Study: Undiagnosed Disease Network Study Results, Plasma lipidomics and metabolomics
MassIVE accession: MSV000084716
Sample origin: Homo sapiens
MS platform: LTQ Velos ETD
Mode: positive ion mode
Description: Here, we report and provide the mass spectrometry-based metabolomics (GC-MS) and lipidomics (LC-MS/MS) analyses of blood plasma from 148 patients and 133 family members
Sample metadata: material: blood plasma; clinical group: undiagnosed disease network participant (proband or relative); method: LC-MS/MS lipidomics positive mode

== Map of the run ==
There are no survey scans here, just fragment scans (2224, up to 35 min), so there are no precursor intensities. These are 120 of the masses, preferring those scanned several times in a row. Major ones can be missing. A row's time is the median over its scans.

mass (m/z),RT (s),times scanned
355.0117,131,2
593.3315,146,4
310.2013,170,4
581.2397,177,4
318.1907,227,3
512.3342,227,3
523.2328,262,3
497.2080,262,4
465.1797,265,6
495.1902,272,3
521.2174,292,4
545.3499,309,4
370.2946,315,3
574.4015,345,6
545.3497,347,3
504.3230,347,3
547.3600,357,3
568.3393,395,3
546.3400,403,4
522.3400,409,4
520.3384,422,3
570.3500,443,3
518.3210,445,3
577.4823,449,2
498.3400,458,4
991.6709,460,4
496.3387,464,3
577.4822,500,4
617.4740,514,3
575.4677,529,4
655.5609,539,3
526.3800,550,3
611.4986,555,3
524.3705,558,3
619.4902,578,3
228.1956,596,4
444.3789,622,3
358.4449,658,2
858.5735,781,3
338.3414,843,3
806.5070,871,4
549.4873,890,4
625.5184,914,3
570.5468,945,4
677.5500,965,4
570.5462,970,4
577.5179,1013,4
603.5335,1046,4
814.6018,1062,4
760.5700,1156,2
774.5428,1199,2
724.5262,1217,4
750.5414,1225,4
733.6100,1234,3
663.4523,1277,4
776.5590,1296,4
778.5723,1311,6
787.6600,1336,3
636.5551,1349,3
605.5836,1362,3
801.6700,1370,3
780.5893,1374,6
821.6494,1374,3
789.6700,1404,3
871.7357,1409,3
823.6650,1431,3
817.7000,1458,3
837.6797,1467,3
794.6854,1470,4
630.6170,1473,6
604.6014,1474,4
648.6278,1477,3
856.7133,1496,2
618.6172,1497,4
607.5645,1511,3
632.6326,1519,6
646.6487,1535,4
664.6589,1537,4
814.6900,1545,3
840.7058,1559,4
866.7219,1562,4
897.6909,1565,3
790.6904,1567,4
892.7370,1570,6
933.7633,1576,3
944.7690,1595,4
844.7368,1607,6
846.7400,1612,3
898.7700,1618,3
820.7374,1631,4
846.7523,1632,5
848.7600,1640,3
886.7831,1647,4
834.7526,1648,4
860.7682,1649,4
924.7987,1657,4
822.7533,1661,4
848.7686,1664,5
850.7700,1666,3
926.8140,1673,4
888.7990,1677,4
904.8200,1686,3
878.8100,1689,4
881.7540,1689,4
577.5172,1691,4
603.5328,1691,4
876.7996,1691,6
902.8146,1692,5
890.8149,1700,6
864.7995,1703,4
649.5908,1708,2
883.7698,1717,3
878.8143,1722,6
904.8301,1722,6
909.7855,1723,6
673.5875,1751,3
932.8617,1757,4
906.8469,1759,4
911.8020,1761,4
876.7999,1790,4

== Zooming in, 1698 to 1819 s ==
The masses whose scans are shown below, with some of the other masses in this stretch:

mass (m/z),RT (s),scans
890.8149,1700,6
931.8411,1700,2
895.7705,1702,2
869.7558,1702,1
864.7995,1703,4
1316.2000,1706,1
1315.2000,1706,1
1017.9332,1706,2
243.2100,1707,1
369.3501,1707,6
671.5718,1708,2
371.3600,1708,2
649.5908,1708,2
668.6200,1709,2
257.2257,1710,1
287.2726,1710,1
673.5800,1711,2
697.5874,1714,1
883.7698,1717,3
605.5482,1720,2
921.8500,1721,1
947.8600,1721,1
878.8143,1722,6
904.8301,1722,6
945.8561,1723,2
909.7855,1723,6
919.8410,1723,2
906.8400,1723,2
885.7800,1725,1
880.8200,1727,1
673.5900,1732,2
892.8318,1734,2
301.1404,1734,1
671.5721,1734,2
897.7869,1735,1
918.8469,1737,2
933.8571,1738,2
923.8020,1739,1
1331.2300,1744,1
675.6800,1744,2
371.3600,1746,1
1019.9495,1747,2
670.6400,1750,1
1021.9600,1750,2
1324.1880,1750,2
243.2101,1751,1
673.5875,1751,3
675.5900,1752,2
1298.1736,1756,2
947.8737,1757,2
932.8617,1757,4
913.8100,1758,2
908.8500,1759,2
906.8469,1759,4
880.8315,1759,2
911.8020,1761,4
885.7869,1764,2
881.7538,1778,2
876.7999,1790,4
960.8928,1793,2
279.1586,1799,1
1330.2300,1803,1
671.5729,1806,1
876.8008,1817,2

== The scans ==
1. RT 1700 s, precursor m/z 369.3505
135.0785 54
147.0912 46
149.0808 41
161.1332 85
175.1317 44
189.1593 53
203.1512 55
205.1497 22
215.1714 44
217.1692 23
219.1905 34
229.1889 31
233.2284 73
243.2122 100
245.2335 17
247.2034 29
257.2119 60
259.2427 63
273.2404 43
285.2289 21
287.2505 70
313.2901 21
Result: Best ion formula, uncertain: C27H45+. A better scan would help confirm this. Some main peaks are unassigned, so the spectrum may be mixed.

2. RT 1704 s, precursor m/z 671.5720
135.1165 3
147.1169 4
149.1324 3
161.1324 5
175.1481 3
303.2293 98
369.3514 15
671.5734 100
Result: C45H76O2, seen as [M+Na]+: CE 18:2.
Annotated peaks:
- 671.5734 = C45H76NaO2+ (precursor)
- 369.3514 = C27H45+
- 303.2293 = C18H32NaO2+
- 161.1324 = C12H17+

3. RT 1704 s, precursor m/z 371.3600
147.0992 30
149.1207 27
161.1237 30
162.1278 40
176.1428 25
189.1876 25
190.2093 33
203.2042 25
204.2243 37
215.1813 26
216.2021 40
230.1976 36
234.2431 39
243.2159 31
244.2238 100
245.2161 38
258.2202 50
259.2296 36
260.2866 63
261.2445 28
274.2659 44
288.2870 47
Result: Low-mass fragments fit 162.1278 C11H16N+.

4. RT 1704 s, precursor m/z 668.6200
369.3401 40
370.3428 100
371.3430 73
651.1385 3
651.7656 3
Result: Best ion formula, uncertain: C41H82NO5+. A better scan would help confirm this.

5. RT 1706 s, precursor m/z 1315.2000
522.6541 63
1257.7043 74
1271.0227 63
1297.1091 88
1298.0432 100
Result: Composition C90H156NO4+; not identified further. This ion alone may not settle the call. Some main peaks are unassigned, so the spectrum may be mixed.

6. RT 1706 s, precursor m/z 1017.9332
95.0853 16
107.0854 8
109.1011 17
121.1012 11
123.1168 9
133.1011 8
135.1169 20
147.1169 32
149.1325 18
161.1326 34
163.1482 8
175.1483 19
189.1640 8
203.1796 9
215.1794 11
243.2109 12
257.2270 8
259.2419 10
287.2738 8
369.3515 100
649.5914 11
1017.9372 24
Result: Low-mass fragments fit 163.1482 C12H19+, 161.1326 C12H17+, 149.1325 C11H17+, 147.1169 C11H15+, 135.1169 C10H15+, 133.1011 C10H13+, 123.1168 C9H15+, 121.1012 C9H13+, 109.1011 C8H13+, 107.0854 C8H11+, 95.0853 C7H11+.

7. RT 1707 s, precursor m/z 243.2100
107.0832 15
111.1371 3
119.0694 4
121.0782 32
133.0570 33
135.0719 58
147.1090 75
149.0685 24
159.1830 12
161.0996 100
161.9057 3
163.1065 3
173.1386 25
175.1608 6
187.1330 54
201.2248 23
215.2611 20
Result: Composition C18H27+; not identified further. A better scan would help confirm this. Some main peaks are unassigned, so the spectrum may be mixed.

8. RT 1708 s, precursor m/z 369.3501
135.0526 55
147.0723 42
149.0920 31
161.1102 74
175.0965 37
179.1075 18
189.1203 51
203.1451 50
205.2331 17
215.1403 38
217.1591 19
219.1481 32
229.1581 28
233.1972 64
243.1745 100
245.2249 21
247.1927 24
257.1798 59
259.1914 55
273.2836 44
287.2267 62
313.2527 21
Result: Composition C27H45+; not identified further. A better scan would help confirm this. Some main peaks are unassigned, so the spectrum may be mixed.

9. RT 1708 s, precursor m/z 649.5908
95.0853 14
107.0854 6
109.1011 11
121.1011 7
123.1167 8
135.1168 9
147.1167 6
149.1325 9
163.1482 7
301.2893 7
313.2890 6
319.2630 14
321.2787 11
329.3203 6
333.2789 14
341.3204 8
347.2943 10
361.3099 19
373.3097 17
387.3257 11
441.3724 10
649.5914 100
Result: Elutes with scan 2, and together they fit one molecule, C45H76O2, as [M+Na]+ there and [M+H]+ here. That would make the ion C45H77O2+.
Annotated peaks:
- 649.5914 = C45H77O2+ (precursor)
- 441.3724 = C30H49O2+
- 387.3257 = C26H43O2+
- 373.3097 = C25H41O2+
- 361.3099 = C24H41O2+
- 347.2943 = C23H39O2+
- 341.3204 = C25H41+
- 333.2789 = C22H37O2+
- 329.3203 = C24H41+
- 321.2787 = C21H37O2+
- 319.2630 = C21H35O2+
- 313.2890 = C23H37+
- 301.2893 = C22H37+
- 163.1482 = C12H19+
- 149.1325 = C11H17+
- 147.1167 = C11H15+
- 135.1168 = C10H15+
- 123.1167 = C9H15+
- 121.1011 = C9H13+
- 109.1011 = C8H13+
- 107.0854 = C8H11+
- 95.0853 = C7H11+

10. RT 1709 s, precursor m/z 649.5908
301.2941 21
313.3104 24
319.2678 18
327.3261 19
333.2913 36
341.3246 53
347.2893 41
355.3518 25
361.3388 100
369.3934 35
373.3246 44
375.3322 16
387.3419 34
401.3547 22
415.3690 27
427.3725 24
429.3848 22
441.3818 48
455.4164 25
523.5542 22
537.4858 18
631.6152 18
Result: Elutes with scan 2, and together they fit one molecule, C45H76O2, as [M+Na]+ there and [M+H]+ here. So this ion is probably C45H77O2+.

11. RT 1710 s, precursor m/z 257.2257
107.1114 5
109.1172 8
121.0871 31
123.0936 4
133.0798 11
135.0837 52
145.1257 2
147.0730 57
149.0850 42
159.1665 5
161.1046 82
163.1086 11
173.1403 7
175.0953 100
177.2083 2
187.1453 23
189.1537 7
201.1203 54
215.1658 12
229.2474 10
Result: Composition C19H29+; not identified further. A better scan would help confirm this. Some main peaks are unassigned, so the spectrum may be mixed.

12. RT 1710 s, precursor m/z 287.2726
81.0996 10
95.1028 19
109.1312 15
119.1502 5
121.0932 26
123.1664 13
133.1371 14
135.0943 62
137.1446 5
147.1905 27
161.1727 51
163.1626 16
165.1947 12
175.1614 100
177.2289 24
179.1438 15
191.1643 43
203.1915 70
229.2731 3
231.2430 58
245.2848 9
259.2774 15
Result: Composition C21H35+; not identified further. A better scan would help confirm this. Some main peaks are unassigned, so the spectrum may be mixed.

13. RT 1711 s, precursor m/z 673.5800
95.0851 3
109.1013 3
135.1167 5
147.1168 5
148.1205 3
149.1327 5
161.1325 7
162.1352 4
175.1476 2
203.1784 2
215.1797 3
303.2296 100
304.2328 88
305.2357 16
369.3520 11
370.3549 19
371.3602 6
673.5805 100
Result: Best ion formula, uncertain: C45H76NaO2+. The selected precursor is its M+2 isotope peak.

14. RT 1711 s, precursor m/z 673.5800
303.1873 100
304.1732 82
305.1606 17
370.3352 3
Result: Best ion formula, uncertain: C45H76NaO2+. The selected precursor is its M+2 isotope peak.

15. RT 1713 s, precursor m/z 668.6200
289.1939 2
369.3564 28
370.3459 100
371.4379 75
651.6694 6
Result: Best ion formula, uncertain: C41H82NO5+. A better scan would help confirm this.

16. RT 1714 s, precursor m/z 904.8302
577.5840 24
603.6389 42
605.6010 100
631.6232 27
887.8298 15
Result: Best ion formula, uncertain: C57H110NO6+.

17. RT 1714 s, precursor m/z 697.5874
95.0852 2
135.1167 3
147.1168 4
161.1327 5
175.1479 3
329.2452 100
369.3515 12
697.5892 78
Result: Likely formula C47H78O2 ([M+Na]+, ion C47H78NaO2+). Class: Steroids and steroid derivatives.
Annotated peaks:
- 697.5892 = C47H78NaO2+ (precursor)
- 369.3515 = C27H45+
- 329.2452 = C20H34NaO2+
- 161.1327 = C12H17+
- 147.1168 = C11H15+

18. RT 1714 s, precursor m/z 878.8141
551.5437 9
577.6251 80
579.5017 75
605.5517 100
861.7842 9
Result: Likely formula C55H104O6 ([M+NH4]+, ion C55H108NO6+).

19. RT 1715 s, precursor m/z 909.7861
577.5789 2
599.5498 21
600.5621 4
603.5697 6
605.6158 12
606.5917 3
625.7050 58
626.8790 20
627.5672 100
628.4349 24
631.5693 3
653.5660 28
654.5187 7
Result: Composition C57H106NaO6+; not identified further. This ion alone may not settle the call.

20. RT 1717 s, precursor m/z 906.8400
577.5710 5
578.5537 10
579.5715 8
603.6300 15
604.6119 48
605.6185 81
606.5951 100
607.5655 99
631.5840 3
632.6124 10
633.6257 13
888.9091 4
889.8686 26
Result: Best ion formula, uncertain: C57H110NO6+.

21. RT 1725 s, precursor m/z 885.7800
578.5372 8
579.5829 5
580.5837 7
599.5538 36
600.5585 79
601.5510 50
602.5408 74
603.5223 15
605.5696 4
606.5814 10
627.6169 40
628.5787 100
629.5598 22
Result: Best ion formula, uncertain: C55H104NaO6+. The selected precursor is its M+2 isotope peak.

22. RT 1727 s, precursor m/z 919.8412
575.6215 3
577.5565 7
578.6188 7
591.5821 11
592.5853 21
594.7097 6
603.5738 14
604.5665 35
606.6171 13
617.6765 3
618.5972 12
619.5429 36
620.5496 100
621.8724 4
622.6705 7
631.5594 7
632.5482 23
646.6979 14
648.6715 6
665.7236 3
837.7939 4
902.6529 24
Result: Best ion formula, uncertain: C57H111N2O6+. This ion alone may not settle the call.
Annotated peaks:
- 632.5482 = C39H72N2O4+•
- 631.5594 = C36H75N2O6+
- 620.5496 = C38H72N2O4+•
- 619.5429 = C38H71N2O4+
- 606.6171 = C40H80NO2+
- 604.5665 = C39H74NO3+
- 591.5821 = C38H75N2O2+
- 577.5565 = C38H73O3+

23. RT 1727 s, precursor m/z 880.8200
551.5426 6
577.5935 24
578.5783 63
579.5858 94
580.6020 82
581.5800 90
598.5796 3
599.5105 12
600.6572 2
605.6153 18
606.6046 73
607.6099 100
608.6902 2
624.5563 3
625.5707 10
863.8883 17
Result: Best ion formula, uncertain: C55H108NO6+. The selected precursor is its M+2 isotope peak.

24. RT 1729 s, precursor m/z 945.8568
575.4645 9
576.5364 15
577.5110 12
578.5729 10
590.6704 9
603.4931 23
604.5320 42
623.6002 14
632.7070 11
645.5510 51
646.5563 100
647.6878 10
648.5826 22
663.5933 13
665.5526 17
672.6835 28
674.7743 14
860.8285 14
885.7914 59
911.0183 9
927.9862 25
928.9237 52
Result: Composition C59H113N2O6+; not identified further. This ion alone may not settle the call.

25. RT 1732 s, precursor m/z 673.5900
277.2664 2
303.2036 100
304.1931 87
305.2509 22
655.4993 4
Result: Best ion formula, uncertain: C47H77O2+.

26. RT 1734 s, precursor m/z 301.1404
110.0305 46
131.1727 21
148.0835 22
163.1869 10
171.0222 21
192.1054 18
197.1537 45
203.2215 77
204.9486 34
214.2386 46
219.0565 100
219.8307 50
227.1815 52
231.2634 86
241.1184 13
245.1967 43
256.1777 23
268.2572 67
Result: Composition C16H22NaO4+; not identified further. A better scan would help confirm this.

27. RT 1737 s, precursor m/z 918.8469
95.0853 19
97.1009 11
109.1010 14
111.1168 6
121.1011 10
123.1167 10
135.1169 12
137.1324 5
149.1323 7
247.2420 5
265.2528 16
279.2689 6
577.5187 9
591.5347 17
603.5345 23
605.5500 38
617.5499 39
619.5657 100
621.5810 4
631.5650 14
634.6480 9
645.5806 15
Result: triacylglycerol; TG 55:2; C58H108O6; [M+NH4]+.
Annotated peaks:
- 645.5806 = C42H77O4+
- 634.6480 = C42H84NO2+
- 631.5650 = C41H75O4+
- 619.5657 = C40H75O4+
- 617.5499 = C40H73O4+
- 605.5500 = C39H73O4+
- 603.5345 = C39H71O4+
- 591.5347 = C38H71O4+
- 577.5187 = C37H69O4+
- 279.2689 = C19H35O+
- 265.2528 = C18H33O+
- 247.2420 = C18H31+
- 149.1323 = C11H17+
- 137.1324 = C10H17+
- 135.1169 = C10H15+
- 123.1167 = C9H15+
- 121.1011 = C9H13+
- 111.1168 = C8H15+
- 109.1010 = C8H13+
- 97.1009 = C7H13+
- 95.0853 = C7H11+

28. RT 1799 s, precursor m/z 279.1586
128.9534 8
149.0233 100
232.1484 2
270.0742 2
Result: Likely formula C16H22O4 ([M+H]+, ion C16H23O4+). Class: Benzene and substituted derivatives.
Annotated peaks:
- 149.0233 = C8H5O3+
Ranked candidates for C16H22O4 [M+H]+:
- Dibutyl phthalate, CCCCOC(=O)c1ccccc1C(=O)OCCCC: 0.29
- Diisobutyl phthalate, CC(C)COC(=O)c1ccccc1C(=O)OCC(C)C: 0.08
- Octyl hydrogen phthalate, CCCCCCCCOC(=O)c1ccccc1C(=O)O: 0.07
- 2-Methyl butyl propyl phthalate, CCCOC(=O)c1ccccc1C(=O)OCC(C)CC: 0.03
- not listed: 0.53

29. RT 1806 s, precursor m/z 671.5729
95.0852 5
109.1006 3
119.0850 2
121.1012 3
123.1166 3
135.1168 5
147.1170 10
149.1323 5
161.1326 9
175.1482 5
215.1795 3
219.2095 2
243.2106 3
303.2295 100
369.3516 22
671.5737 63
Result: Tentatively the lipid CE 18:2 (C45H76O2, [M+Na]+).
Annotated peaks:
- 671.5737 = C45H76NaO2+ (precursor)
- 369.3516 = C27H45+
- 303.2295 = C18H32NaO2+
- 175.1482 = C13H19+
- 161.1326 = C12H17+
- 149.1323 = C11H17+
- 147.1170 = C11H15+
- 135.1168 = C10H15+
- 95.0852 = C7H11+

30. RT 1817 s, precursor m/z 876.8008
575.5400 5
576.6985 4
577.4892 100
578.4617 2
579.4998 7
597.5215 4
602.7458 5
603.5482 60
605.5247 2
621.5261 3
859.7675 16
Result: Composition C55H106NO6+; not identified further. A better scan would help confirm this. Some main peaks are unassigned, so the spectrum may be mixed.

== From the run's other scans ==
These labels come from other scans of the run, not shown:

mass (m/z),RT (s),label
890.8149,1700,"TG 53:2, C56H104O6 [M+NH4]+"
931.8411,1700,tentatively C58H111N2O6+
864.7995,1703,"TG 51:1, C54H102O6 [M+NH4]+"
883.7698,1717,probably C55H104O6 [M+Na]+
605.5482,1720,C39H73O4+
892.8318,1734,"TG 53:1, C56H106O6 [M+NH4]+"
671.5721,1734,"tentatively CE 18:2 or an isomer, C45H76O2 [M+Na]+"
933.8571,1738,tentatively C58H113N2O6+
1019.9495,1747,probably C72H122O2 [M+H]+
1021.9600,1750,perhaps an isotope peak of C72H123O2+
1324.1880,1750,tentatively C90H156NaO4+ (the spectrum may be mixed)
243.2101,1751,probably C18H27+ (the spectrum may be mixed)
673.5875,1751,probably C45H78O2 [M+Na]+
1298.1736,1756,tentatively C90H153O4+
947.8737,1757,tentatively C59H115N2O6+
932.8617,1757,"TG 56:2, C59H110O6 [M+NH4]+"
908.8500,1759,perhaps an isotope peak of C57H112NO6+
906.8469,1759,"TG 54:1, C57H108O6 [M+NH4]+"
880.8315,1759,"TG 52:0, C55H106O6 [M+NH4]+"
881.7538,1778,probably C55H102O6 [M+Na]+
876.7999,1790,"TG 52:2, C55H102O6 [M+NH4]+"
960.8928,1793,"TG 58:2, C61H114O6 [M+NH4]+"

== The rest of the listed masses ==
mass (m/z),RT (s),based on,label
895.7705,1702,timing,probably [M+Na]+ of the molecule that gives 890.8149 (TG 53:2)
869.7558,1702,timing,probably [M+Na]+ of the molecule that gives 864.7995 (TG 51:1)
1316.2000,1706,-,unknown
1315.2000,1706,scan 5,probably C90H156NO4+ (the spectrum may be mixed)
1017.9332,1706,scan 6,unknown
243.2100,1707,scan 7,probably C18H27+ (the spectrum may be mixed)
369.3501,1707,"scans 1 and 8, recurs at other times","tentatively C27H45+ (the spectrum may be mixed) (perhaps background, or a peak's tail)"
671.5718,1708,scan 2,"putatively CE 18:2, C45H76O2 [M+Na]+"
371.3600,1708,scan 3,unknown
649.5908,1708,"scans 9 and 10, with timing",probably [M+H]+ of the molecule that gives 671.5718 (putatively CE 18:2)
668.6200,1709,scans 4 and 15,tentatively C41H82NO5+
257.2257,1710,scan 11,probably C19H29+ (the spectrum may be mixed)
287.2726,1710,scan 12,probably C21H35+ (the spectrum may be mixed)
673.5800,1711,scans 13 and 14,perhaps an isotope peak of C45H76NaO2+
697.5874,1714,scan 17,probably C47H78O2 [M+Na]+
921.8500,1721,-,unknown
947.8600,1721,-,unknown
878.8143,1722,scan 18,probably C55H104O6 [M+NH4]+
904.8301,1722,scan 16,tentatively C57H110NO6+
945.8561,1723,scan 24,probably C59H113N2O6+
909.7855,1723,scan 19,probably C57H106NaO6+
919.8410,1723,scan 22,tentatively C57H111N2O6+
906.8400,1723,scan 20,perhaps an isotope peak of C57H110NO6+
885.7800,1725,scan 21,perhaps an isotope peak of C55H104NaO6+
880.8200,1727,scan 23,perhaps an isotope peak of C55H108NO6+
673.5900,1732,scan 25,tentatively C47H77O2+
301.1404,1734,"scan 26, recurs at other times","probably C16H22NaO4+ (perhaps background, or a peak's tail)"
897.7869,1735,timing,probably [M+Na]+ of the molecule that gives 892.8318 (TG 53:1)
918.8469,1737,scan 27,"TG 55:2, C58H108O6 [M+NH4]+"
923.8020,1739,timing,probably [M+Na]+ of the molecule that gives 918.8469 (TG 55:2)
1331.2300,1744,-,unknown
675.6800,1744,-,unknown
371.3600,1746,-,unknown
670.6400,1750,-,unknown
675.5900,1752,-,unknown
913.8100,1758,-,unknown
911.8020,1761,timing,probably [M+Na]+ of the molecule that gives 906.8469 (TG 54:1)
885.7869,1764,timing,probably [M+Na]+ of the molecule that gives 880.8315 (TG 52:0)
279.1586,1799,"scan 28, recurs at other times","probably C16H22O4 [M+H]+ (perhaps background, or a peak's tail)"
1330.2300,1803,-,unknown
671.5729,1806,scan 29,"tentatively CE 18:2, C45H76O2 [M+Na]+"
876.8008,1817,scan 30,probably C55H106NO6+ (the spectrum may be mixed)

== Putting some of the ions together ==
- At 1700 s, 2 masses probably come from one molecule, TG 53:2 (C56H104O6): 890.8149 [M+NH4]+ and 895.7705 [M+Na]+.
- At 1703 s, 2 masses probably come from one molecule, TG 51:1 (C54H102O6): 864.7995 [M+NH4]+ and 869.7558 [M+Na]+.
- At 1708 s, 2 masses probably come from one molecule, putatively CE 18:2 (C45H76O2): 671.5718 [M+Na]+ and 649.5908 [M+H]+.
- At 1734 s, 2 masses probably come from one molecule, TG 53:1 (C56H106O6): 892.8318 [M+NH4]+ and 897.7869 [M+Na]+.
- At 1737 s, 2 masses probably come from one molecule, TG 55:2 (C58H108O6): 918.8469 [M+NH4]+ and 923.8020 [M+Na]+.
- At 1759 s, 2 masses probably come from one molecule, TG 54:1 (C57H108O6): 906.8469 [M+NH4]+ and 911.8020 [M+Na]+.
- At 1759 s, 2 masses probably come from one molecule, TG 52:0 (C55H106O6): 880.8315 [M+NH4]+ and 885.7869 [M+Na]+.